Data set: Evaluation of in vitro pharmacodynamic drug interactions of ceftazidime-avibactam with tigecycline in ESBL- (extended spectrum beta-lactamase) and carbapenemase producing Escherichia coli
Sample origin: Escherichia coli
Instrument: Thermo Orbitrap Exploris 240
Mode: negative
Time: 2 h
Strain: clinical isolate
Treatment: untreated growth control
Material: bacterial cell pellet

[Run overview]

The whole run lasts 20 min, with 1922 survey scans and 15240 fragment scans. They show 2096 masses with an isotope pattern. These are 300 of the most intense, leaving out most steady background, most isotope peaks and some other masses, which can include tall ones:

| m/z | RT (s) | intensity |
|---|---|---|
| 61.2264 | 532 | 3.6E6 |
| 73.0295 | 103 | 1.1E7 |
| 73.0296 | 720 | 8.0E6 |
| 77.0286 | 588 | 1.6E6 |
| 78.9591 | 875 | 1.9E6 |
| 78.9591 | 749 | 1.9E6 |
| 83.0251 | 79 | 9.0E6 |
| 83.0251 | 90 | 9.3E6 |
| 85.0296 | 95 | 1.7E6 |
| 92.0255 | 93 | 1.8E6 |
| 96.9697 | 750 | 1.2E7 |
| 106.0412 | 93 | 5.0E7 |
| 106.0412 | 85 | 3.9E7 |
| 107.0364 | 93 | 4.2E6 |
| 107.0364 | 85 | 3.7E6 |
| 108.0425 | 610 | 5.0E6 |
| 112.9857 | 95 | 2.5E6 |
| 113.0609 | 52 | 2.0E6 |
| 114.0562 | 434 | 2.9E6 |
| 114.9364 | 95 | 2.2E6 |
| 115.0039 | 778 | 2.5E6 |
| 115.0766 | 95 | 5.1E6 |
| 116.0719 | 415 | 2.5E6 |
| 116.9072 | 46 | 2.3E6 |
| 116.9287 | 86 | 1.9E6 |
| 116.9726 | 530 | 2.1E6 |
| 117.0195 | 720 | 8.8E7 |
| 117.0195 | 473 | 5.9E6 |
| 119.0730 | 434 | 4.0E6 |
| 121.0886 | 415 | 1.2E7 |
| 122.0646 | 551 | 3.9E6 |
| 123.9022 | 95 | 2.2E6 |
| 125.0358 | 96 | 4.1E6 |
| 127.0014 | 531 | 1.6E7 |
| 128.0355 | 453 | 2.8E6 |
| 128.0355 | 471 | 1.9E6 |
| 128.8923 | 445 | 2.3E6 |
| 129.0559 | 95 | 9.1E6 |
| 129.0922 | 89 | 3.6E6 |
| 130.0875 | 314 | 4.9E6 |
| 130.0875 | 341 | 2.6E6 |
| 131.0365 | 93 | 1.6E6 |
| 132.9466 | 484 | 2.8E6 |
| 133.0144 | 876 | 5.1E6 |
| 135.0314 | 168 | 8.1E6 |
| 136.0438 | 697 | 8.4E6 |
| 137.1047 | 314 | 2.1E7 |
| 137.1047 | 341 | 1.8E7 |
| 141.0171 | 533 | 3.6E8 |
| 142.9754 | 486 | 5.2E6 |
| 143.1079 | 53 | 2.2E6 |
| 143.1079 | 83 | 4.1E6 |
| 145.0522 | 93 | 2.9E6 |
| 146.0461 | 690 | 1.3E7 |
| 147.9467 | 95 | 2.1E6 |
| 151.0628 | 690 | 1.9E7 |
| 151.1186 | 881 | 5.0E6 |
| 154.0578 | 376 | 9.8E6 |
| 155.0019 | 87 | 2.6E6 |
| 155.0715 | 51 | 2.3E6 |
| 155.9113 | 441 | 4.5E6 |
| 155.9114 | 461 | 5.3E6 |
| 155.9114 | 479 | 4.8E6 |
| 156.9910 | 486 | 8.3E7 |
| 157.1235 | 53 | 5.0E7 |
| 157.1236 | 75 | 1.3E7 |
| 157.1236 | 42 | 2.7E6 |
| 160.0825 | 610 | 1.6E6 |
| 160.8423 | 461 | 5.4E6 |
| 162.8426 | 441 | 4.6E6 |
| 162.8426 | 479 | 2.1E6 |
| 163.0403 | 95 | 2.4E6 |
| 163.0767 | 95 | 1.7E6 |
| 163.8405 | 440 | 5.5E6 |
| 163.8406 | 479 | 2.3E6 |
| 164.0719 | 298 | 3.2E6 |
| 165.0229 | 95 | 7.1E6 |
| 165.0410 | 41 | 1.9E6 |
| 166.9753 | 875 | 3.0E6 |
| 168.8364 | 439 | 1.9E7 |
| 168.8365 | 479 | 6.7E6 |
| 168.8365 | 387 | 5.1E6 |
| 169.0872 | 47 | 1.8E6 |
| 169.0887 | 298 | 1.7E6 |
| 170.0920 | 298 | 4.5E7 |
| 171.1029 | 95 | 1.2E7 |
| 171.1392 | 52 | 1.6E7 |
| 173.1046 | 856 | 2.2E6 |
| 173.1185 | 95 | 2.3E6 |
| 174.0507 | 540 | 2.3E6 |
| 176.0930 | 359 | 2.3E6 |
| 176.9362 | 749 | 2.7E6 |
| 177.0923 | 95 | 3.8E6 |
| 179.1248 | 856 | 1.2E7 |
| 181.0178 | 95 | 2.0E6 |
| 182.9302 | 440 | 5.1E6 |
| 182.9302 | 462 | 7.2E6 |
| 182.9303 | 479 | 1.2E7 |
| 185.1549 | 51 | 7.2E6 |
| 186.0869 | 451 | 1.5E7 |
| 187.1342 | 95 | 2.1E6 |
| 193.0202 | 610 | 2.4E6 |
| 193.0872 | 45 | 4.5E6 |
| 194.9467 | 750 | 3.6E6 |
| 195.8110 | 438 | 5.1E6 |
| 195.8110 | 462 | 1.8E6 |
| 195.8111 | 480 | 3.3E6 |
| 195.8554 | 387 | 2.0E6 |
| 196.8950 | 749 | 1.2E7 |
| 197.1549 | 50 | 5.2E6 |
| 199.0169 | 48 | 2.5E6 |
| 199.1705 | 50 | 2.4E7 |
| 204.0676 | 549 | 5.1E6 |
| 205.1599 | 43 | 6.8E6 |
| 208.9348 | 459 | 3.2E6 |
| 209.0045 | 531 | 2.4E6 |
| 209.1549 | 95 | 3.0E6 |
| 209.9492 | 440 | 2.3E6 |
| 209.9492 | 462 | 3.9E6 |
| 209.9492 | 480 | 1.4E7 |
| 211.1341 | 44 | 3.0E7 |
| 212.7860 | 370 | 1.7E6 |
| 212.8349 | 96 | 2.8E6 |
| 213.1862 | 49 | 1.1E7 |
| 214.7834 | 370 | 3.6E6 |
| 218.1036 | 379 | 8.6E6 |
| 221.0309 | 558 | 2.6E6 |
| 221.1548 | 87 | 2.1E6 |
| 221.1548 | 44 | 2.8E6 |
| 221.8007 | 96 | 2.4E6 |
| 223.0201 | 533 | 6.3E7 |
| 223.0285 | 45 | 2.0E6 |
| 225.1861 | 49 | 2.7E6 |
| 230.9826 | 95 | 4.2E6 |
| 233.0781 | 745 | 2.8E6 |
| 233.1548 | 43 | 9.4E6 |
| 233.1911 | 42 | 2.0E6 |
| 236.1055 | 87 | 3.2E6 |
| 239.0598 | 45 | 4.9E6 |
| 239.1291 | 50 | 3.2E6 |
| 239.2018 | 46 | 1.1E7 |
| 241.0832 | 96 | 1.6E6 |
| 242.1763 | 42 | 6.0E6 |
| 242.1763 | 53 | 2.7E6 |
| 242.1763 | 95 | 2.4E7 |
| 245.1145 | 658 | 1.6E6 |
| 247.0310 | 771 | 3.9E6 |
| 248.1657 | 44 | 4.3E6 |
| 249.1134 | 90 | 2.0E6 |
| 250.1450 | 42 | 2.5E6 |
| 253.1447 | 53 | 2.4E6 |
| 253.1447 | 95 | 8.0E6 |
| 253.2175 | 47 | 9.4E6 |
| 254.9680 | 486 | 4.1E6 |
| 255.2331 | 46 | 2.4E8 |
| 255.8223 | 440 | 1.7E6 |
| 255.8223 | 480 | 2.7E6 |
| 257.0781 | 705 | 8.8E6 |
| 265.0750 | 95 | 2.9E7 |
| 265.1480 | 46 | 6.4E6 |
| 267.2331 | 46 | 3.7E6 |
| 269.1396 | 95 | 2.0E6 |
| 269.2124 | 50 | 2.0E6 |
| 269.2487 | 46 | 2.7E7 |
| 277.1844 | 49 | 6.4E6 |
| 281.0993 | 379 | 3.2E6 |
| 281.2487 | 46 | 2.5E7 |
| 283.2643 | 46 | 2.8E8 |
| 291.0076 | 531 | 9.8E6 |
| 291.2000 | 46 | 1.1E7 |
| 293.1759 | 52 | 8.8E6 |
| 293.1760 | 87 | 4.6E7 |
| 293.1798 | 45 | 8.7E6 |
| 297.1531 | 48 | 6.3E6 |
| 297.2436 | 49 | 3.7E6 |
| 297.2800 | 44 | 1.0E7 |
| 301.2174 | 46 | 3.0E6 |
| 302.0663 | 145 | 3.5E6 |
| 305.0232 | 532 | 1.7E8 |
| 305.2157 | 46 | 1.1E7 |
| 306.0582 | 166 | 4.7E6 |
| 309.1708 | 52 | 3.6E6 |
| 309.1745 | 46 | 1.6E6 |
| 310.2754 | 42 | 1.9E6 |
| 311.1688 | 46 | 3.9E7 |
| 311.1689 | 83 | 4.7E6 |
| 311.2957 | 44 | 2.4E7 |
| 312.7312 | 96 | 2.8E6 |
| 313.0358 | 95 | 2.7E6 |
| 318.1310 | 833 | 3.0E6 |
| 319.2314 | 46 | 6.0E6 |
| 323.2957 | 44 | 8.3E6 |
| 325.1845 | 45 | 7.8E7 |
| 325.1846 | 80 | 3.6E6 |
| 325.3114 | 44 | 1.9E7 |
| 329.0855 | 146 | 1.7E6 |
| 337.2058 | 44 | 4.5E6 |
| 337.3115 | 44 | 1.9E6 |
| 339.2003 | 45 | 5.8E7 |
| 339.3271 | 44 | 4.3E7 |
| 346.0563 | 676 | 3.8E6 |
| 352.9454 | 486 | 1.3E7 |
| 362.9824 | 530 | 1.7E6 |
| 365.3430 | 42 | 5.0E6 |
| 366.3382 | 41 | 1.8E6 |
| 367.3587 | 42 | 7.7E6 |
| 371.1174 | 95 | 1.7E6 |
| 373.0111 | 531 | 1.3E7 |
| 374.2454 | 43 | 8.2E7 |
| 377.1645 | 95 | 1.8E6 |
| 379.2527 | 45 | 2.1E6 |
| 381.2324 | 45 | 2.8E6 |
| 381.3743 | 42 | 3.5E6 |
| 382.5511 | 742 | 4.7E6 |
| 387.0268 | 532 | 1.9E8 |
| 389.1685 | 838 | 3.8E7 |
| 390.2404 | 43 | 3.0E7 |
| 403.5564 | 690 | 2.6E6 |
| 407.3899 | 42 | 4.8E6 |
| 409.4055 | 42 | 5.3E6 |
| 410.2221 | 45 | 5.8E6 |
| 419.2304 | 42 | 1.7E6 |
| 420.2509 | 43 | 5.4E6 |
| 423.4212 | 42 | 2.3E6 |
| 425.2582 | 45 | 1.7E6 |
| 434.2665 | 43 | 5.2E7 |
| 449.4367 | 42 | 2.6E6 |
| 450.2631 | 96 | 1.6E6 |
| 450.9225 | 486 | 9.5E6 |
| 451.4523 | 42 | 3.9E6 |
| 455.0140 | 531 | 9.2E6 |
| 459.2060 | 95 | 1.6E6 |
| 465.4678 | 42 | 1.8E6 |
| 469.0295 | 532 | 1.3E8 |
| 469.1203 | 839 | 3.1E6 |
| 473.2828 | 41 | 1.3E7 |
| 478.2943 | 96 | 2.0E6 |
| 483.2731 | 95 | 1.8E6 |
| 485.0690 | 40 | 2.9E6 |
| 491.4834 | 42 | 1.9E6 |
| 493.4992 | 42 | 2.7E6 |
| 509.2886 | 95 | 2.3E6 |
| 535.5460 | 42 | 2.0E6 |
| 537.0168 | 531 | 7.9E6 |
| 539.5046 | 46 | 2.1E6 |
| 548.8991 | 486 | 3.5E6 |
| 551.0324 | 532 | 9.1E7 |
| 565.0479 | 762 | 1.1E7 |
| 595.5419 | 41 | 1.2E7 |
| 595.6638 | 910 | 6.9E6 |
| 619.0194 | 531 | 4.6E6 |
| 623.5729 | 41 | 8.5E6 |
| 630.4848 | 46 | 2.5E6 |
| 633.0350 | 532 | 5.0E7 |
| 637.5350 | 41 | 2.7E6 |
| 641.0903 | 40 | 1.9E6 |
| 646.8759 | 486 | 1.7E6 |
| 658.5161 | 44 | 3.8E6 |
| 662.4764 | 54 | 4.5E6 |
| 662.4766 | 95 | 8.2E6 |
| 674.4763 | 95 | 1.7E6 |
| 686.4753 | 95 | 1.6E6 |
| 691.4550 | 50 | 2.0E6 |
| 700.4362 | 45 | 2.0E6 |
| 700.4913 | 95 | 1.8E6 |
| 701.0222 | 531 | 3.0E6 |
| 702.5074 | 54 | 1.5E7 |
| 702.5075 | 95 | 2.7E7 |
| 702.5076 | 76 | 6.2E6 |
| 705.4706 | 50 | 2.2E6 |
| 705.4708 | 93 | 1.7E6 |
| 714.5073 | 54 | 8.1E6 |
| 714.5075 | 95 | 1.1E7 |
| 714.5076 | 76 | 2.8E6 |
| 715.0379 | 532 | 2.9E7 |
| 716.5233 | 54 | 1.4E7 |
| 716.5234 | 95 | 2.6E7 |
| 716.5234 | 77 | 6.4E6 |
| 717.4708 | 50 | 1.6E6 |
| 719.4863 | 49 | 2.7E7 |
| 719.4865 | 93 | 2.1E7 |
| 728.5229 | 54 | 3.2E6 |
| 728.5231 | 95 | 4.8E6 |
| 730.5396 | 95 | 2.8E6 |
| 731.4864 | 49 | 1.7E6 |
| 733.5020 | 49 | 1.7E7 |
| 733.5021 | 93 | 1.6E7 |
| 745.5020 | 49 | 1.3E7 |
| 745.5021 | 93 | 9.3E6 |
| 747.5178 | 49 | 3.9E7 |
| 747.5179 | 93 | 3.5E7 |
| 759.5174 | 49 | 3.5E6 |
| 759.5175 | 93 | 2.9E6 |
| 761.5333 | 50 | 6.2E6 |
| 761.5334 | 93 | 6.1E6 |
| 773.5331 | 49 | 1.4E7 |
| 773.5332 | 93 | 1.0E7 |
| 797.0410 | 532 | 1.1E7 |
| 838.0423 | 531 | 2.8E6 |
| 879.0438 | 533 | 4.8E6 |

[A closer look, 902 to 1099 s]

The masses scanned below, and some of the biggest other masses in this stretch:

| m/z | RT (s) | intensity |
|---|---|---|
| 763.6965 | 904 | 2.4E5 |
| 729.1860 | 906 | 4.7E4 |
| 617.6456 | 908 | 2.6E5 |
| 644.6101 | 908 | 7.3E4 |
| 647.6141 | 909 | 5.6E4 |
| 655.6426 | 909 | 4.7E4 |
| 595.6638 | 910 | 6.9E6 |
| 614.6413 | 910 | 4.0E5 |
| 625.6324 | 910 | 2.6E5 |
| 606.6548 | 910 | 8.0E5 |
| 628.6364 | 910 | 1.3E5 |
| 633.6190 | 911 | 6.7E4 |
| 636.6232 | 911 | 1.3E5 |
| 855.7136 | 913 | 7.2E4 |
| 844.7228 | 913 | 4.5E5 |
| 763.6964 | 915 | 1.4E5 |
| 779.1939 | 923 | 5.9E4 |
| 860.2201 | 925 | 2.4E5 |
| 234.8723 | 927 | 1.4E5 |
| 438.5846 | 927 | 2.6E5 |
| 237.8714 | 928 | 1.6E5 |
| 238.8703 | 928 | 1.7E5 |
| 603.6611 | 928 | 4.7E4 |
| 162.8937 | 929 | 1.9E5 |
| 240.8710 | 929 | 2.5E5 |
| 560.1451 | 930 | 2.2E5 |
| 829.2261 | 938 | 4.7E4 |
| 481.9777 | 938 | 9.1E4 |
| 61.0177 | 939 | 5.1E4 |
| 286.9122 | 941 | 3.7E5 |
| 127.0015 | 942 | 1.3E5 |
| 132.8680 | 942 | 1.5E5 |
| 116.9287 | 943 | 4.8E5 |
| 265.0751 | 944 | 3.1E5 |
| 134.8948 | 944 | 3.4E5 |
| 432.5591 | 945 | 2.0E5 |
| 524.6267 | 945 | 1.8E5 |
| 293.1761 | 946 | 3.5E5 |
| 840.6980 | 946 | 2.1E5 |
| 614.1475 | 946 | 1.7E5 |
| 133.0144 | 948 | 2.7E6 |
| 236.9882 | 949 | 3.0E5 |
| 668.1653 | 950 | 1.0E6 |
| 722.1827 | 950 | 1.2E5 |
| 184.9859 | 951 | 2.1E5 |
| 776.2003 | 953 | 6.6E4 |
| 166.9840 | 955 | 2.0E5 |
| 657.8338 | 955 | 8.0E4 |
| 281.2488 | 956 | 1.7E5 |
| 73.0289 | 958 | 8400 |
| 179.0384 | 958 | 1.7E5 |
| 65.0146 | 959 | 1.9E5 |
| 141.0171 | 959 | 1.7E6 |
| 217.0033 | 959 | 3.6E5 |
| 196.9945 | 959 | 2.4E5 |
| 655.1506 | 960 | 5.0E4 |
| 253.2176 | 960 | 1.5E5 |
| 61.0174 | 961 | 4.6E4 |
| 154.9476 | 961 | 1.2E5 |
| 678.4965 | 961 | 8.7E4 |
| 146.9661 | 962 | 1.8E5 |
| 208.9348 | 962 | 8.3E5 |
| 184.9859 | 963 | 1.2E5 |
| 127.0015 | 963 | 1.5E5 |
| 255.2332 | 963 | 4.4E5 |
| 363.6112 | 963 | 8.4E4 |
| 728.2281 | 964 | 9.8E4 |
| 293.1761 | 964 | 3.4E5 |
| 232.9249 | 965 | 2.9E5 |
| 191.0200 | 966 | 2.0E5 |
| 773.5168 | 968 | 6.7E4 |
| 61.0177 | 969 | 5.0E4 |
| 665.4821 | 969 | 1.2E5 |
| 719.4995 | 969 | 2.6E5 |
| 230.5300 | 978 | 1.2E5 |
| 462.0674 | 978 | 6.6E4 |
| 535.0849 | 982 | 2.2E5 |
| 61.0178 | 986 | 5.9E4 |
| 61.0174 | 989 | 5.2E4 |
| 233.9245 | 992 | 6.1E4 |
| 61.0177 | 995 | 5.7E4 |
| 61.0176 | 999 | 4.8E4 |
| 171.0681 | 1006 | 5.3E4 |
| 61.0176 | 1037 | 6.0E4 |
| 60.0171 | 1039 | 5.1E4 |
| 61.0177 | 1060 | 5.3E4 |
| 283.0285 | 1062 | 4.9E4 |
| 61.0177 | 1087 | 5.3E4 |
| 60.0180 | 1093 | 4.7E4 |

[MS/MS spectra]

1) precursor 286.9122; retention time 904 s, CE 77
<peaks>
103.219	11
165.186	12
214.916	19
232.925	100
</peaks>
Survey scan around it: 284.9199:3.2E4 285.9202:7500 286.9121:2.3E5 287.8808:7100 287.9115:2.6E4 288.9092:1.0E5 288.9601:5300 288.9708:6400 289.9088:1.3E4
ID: Reads as inorganic or metal-containing ion. This scan alone may not settle the call.

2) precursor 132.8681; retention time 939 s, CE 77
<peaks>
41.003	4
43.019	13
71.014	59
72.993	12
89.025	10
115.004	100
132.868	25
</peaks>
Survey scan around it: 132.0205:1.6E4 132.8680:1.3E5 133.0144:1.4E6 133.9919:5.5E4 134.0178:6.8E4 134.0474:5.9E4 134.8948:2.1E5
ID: Not annotated. The spectrum may be mixed.

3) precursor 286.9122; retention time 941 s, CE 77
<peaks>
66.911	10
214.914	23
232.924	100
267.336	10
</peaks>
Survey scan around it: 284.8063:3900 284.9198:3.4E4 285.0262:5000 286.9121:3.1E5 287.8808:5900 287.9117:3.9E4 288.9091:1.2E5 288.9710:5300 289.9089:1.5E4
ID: Reads as inorganic or metal-containing ion.

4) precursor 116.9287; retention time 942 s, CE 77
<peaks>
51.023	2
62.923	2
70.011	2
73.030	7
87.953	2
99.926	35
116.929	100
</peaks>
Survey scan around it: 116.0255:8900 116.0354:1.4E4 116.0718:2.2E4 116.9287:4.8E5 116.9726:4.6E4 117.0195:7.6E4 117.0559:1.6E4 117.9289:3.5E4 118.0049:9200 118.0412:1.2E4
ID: Reads as inorganic or metal-containing ion.

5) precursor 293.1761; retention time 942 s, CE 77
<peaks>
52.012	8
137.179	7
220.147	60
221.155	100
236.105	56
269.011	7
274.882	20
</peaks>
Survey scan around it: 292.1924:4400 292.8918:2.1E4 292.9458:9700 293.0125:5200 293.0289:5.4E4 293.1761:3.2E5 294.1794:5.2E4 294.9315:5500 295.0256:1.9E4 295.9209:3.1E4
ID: Candidate ion formulas, none certain: C17H25O4- 0.83.

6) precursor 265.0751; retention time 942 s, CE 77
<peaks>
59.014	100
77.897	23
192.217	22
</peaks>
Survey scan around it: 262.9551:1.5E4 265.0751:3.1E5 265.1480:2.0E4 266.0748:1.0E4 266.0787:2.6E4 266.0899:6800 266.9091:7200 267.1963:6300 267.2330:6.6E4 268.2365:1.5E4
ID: Ion formula probably C10H17O6S-. This scan alone may not settle the call.
Peaks: 59.014: C2H3O2-

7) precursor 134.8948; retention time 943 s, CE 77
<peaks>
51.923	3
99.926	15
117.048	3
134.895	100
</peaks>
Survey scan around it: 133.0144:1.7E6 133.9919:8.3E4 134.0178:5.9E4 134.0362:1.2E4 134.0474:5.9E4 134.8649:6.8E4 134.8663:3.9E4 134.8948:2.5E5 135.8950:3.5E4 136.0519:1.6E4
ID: Reads as inorganic or metal-containing ion. This scan alone may not settle the call.

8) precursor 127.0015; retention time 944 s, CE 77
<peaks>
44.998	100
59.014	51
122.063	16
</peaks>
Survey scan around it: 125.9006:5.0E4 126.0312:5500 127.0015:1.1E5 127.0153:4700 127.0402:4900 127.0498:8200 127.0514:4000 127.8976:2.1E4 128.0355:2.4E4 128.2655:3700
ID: Likely salt cluster ion: C3H4O4Na-. This scan alone may not settle the call.

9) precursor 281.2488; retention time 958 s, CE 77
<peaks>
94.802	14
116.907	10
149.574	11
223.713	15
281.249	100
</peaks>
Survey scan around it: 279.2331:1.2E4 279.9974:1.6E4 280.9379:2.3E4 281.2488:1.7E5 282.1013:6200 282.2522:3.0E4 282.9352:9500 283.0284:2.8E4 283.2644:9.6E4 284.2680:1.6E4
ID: Ion formula C18H33O2-; adduct and structure open. This scan alone may not settle the call.

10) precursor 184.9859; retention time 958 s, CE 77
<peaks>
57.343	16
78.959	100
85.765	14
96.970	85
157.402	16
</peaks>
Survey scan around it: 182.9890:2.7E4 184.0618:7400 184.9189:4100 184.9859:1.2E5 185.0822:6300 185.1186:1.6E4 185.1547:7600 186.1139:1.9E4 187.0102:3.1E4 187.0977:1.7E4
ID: [M-H]- of C3H7O7P; best candidate, uncertain: 3-phosphoglyceric acid, O=C(O)C(O)COP(=O)(O)O.
Peaks: 96.970: H2O4P- loss of C3H4O3 | 78.959: O3P-
Structure candidates for C3H7O7P [M-H]-, most likely first: 3-phosphoglyceric acid, O=C(O)C(O)COP(=O)(O)O (59%) | 2-phosphoglyceric acid, O=C(O)C(CO)OP(=O)(O)O (22%) | phosphono 2,3-dihydroxypropanoate, O=C(OP(=O)(O)O)C(O)CO (3%) | something else (16%)

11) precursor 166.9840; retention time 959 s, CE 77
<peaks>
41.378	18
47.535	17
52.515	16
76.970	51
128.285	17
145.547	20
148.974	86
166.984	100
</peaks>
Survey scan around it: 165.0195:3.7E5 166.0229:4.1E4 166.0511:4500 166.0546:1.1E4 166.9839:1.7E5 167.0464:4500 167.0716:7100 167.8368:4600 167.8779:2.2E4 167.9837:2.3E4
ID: Reads as inorganic or metal-containing ion.

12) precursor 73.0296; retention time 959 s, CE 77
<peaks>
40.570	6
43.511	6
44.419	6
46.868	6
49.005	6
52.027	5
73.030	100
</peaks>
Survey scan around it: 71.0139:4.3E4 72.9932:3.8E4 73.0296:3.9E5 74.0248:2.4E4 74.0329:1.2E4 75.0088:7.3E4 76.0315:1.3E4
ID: Ion formula C3H5O2-; adduct and structure open. This scan alone may not settle the call.

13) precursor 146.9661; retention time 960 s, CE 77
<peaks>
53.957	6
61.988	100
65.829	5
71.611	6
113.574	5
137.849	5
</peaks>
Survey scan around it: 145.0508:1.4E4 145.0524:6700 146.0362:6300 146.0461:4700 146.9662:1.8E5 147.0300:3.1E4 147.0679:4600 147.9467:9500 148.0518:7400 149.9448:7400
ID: Reads as inorganic or metal-containing ion. This scan alone may not settle the call.

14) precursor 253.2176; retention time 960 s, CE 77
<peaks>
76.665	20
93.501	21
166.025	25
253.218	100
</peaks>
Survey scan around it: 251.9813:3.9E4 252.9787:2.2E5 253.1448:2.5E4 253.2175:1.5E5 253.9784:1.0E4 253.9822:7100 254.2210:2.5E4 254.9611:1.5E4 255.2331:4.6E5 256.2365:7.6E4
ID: Ion formula C16H29O2-; adduct and structure open. This scan alone may not settle the call. The spectrum may be mixed.

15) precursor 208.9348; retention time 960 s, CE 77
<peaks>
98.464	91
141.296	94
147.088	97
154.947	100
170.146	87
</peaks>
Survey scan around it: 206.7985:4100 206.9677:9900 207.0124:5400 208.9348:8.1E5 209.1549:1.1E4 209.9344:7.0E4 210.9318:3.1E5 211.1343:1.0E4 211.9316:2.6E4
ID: Ion formula probably C5H3Cl2N2OS-. This scan alone may not settle the call. Some main peaks are unassigned, so the spectrum may be mixed.

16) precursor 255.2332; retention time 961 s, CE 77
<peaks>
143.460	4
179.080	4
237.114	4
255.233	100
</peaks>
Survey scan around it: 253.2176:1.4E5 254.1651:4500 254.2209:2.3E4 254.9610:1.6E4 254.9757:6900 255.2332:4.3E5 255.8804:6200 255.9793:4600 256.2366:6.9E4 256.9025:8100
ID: Ion formula probably C16H31O2-. This scan alone may not settle the call.

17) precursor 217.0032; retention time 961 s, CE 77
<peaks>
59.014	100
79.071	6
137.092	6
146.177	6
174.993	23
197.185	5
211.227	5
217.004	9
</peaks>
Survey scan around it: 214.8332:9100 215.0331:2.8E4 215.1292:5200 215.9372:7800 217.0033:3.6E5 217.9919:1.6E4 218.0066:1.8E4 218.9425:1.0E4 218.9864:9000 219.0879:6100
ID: Candidate ion formulas, none certain: C4H11O6P2- 0.39. Mass differences fit C2H2O to 174.993.

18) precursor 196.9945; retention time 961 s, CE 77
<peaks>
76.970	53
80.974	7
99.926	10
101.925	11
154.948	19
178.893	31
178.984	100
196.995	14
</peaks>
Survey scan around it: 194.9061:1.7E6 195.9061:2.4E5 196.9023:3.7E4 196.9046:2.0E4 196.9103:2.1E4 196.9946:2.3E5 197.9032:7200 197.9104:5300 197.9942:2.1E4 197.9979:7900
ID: Reads as inorganic or metal-containing ion.

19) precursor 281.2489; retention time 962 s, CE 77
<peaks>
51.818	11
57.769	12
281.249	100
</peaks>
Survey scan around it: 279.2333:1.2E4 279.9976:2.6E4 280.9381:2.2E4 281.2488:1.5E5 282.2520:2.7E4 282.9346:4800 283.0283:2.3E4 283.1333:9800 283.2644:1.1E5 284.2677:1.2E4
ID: Ion formula C18H33O2-; adduct and structure open. This scan alone may not settle the call.

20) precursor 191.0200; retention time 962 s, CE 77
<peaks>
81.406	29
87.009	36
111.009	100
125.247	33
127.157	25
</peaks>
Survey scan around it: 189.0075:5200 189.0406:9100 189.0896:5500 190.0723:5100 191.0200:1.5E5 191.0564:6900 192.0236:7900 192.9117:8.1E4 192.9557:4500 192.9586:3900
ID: [M-H]- of C6H8O7; a weak lead is Citric acid, O=C(O)CC(O)(CC(=O)O)C(=O)O or something close to it.
Peaks: 111.009: C5H3O3- loss of CH4O4 | 87.009: C3H3O3-
Structure candidates for C6H8O7 [M-H]-, most likely first: Citric acid, O=C(O)CC(O)(CC(=O)O)C(=O)O (36%) | Glucaro-1,4-lactone, O=C1OC(C(O)C(=O)O)C(O)C1O (10%) | 2,3,4,6-tetrahydroxy-5-oxohex-2-enoic acid, O=C(O)C(O)=C(O)C(O)C(=O)CO (8%) | something else (46%)

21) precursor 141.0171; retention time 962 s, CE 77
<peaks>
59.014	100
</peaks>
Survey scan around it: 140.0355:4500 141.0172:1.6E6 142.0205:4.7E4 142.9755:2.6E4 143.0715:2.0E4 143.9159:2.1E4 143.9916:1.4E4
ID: Ion formula probably C4H6NaO4-. Another ion of the same compound would help confirm this.
Peaks: 59.014: C2H3O2- loss of C2H3NaO2

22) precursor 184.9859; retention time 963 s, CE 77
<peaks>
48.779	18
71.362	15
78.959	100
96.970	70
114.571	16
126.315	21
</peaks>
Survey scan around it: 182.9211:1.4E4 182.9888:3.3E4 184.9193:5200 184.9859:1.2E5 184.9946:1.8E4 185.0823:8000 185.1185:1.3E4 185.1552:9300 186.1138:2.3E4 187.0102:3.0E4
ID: [M-H]- of C3H7O7P; best candidate, uncertain: 3-phosphoglyceric acid, O=C(O)C(O)COP(=O)(O)O.
Peaks: 96.970: H2O4P- loss of C3H4O3 | 78.959: O3P-
Structure candidates for C3H7O7P [M-H]-, most likely first: 3-phosphoglyceric acid, O=C(O)C(O)COP(=O)(O)O (59%) | 2-phosphoglyceric acid, O=C(O)C(CO)OP(=O)(O)O (22%) | phosphono 2,3-dihydroxypropanoate, O=C(OP(=O)(O)O)C(O)CO (3%) | something else (16%)

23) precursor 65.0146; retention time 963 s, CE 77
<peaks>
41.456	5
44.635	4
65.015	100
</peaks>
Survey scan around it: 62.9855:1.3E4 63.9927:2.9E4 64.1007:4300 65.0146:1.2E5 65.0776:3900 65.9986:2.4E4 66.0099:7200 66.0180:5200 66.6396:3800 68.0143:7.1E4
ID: Ion formula probably C3HN2-. This scan alone may not settle the call.

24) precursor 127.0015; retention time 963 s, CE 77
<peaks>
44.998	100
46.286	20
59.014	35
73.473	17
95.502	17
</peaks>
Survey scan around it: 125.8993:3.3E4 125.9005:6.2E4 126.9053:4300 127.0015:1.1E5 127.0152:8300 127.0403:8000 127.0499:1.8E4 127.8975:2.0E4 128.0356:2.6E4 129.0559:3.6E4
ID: Likely salt cluster ion: C3H4O4Na-.

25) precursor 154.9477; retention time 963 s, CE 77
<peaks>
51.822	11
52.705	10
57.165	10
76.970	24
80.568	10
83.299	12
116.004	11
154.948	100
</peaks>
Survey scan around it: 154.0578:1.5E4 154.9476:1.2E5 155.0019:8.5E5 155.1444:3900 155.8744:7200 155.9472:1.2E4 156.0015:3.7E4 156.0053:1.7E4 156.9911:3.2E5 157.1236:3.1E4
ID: Ion formula probably C2H3O4S2-. This scan alone may not settle the call. The spectrum may be mixed.

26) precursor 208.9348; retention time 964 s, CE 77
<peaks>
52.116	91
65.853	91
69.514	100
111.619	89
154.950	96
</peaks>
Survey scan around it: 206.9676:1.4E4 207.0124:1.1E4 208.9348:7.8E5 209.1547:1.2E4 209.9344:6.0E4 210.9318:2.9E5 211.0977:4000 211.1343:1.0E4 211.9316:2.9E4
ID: Ion formula probably C5H3Cl2N2OS-. This scan alone may not settle the call. Some main peaks are unassigned, so the spectrum may be mixed.

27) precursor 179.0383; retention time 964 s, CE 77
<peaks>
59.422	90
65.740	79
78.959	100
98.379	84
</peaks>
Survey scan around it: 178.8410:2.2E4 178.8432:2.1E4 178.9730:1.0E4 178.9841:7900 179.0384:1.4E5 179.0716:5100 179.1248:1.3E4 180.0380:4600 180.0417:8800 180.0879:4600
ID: Ion formula probably C6H11O4S-. This scan alone may not settle the call. Some main peaks are unassigned, so the spectrum may be mixed.

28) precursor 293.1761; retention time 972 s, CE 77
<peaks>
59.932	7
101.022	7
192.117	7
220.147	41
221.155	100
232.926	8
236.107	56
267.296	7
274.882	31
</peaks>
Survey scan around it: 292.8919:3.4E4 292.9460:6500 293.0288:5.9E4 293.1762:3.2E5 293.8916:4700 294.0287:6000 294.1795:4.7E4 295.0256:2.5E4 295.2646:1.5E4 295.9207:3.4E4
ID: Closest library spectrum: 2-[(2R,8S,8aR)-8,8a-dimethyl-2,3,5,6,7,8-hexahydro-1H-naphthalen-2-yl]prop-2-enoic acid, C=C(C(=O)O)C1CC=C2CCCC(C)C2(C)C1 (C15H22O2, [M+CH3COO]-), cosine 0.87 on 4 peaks; too weak to name it. Candidate ion formulas, none certain: C17H25O4- 0.86.

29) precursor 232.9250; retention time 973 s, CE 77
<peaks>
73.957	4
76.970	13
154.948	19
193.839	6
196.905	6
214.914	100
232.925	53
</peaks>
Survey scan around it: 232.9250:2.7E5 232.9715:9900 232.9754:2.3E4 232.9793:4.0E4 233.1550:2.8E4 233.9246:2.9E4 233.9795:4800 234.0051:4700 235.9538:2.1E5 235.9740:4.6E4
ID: Reads as inorganic or metal-containing ion.

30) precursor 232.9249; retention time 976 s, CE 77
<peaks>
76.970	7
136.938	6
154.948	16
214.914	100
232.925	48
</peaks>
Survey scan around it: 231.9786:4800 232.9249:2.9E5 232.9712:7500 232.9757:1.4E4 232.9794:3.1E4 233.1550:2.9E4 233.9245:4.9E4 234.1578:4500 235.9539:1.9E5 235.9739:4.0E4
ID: Reads as inorganic or metal-containing ion.

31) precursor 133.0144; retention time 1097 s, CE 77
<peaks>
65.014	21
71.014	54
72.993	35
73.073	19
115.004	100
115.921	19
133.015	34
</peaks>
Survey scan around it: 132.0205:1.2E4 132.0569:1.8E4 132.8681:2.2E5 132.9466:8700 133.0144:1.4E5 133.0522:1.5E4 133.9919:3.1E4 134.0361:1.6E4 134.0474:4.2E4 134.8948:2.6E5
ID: Ion formula C4H5O5-; adduct and structure open.
Peaks: 133.015: C4H5O5- (precursor) | 115.004: C4H3O4- loss of H2O | 72.993: C2HO3- loss of C2H4O2 | 71.014: C3H3O2- loss of CH2O3

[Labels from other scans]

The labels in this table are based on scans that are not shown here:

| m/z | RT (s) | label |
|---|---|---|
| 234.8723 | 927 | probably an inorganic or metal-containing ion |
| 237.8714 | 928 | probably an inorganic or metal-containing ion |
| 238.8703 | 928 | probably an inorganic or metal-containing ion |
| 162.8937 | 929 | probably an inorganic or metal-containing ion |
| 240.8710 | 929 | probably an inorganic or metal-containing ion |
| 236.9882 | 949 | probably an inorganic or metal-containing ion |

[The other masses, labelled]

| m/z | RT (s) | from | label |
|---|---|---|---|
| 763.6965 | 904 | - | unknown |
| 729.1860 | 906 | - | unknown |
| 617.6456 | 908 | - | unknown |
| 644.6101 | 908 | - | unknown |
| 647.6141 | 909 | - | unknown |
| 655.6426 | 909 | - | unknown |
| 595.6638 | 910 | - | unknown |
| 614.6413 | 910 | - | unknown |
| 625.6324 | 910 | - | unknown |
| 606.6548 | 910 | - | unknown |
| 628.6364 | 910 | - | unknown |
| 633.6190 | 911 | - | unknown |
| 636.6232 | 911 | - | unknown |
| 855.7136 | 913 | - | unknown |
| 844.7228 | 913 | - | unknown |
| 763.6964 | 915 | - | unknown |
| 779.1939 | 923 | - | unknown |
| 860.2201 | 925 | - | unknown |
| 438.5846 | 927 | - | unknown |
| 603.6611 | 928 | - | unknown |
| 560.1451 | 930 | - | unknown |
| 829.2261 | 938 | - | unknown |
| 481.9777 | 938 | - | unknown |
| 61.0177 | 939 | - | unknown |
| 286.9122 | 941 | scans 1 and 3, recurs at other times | probably an inorganic or metal-containing ion (perhaps background, or a peak's tail) |
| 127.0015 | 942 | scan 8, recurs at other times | probably a salt cluster ion (perhaps background, or a peak's tail) |
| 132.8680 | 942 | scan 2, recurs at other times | unknown (perhaps background, or a peak's tail) |
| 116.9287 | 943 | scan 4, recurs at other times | probably an inorganic or metal-containing ion (perhaps background, or a peak's tail) |
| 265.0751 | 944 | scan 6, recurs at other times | tentatively C10H17O6S- (perhaps background, or a peak's tail) |
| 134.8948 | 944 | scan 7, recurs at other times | probably an inorganic or metal-containing ion (perhaps background, or a peak's tail) |
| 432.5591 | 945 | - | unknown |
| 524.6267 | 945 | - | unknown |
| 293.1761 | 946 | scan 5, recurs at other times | unknown (perhaps background, or a peak's tail) |
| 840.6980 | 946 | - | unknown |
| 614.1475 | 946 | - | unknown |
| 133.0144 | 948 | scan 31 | C4H5O5- |
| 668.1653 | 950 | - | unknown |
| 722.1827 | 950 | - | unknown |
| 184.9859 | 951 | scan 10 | tentatively 3-phosphoglyceric acid, C3H7O7P [M-H]- |
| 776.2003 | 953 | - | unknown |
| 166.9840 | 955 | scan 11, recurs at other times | probably an inorganic or metal-containing ion (perhaps background, or a peak's tail) |
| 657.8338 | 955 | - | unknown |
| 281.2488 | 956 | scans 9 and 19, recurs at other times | probably C18H33O2- (perhaps background, or a peak's tail) |
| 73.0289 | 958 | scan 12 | probably C3H5O2- |
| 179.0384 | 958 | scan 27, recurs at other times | tentatively C6H11O4S- (the spectrum may be mixed) (perhaps background, or a peak's tail) |
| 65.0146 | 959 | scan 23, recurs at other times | tentatively C3HN2- (perhaps background, or a peak's tail) |
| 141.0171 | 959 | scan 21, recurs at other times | tentatively C4H6NaO4- (perhaps background, or a peak's tail) |
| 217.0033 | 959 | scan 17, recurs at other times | unknown (perhaps background, or a peak's tail) |
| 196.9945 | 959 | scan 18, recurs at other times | probably an inorganic or metal-containing ion (perhaps background, or a peak's tail) |
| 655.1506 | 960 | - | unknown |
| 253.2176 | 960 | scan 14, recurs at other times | probably C16H29O2- (the spectrum may be mixed) (perhaps background, or a peak's tail) |
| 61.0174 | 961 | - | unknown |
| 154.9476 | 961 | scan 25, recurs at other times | tentatively C2H3O4S2- (the spectrum may be mixed) (perhaps background, or a peak's tail) |
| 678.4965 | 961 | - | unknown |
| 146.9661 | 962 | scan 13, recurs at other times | probably an inorganic or metal-containing ion (perhaps background, or a peak's tail) |
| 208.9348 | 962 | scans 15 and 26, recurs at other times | tentatively C5H3Cl2N2OS- (the spectrum may be mixed) (perhaps background, or a peak's tail) |
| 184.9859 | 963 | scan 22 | tentatively 3-phosphoglyceric acid, C3H7O7P [M-H]- |
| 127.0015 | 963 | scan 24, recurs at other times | probably a salt cluster ion (perhaps background, or a peak's tail) |
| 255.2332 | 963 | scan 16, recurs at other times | tentatively C16H31O2- (perhaps background, or a peak's tail) |
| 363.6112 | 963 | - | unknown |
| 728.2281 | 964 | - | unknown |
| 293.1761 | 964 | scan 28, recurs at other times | unknown (perhaps background, or a peak's tail) |
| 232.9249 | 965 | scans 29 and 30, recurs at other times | probably an inorganic or metal-containing ion (perhaps background, or a peak's tail) |
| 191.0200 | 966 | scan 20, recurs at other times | tentatively Citric acid or an isomer, C6H8O7 [M-H]- (perhaps background, or a peak's tail) |
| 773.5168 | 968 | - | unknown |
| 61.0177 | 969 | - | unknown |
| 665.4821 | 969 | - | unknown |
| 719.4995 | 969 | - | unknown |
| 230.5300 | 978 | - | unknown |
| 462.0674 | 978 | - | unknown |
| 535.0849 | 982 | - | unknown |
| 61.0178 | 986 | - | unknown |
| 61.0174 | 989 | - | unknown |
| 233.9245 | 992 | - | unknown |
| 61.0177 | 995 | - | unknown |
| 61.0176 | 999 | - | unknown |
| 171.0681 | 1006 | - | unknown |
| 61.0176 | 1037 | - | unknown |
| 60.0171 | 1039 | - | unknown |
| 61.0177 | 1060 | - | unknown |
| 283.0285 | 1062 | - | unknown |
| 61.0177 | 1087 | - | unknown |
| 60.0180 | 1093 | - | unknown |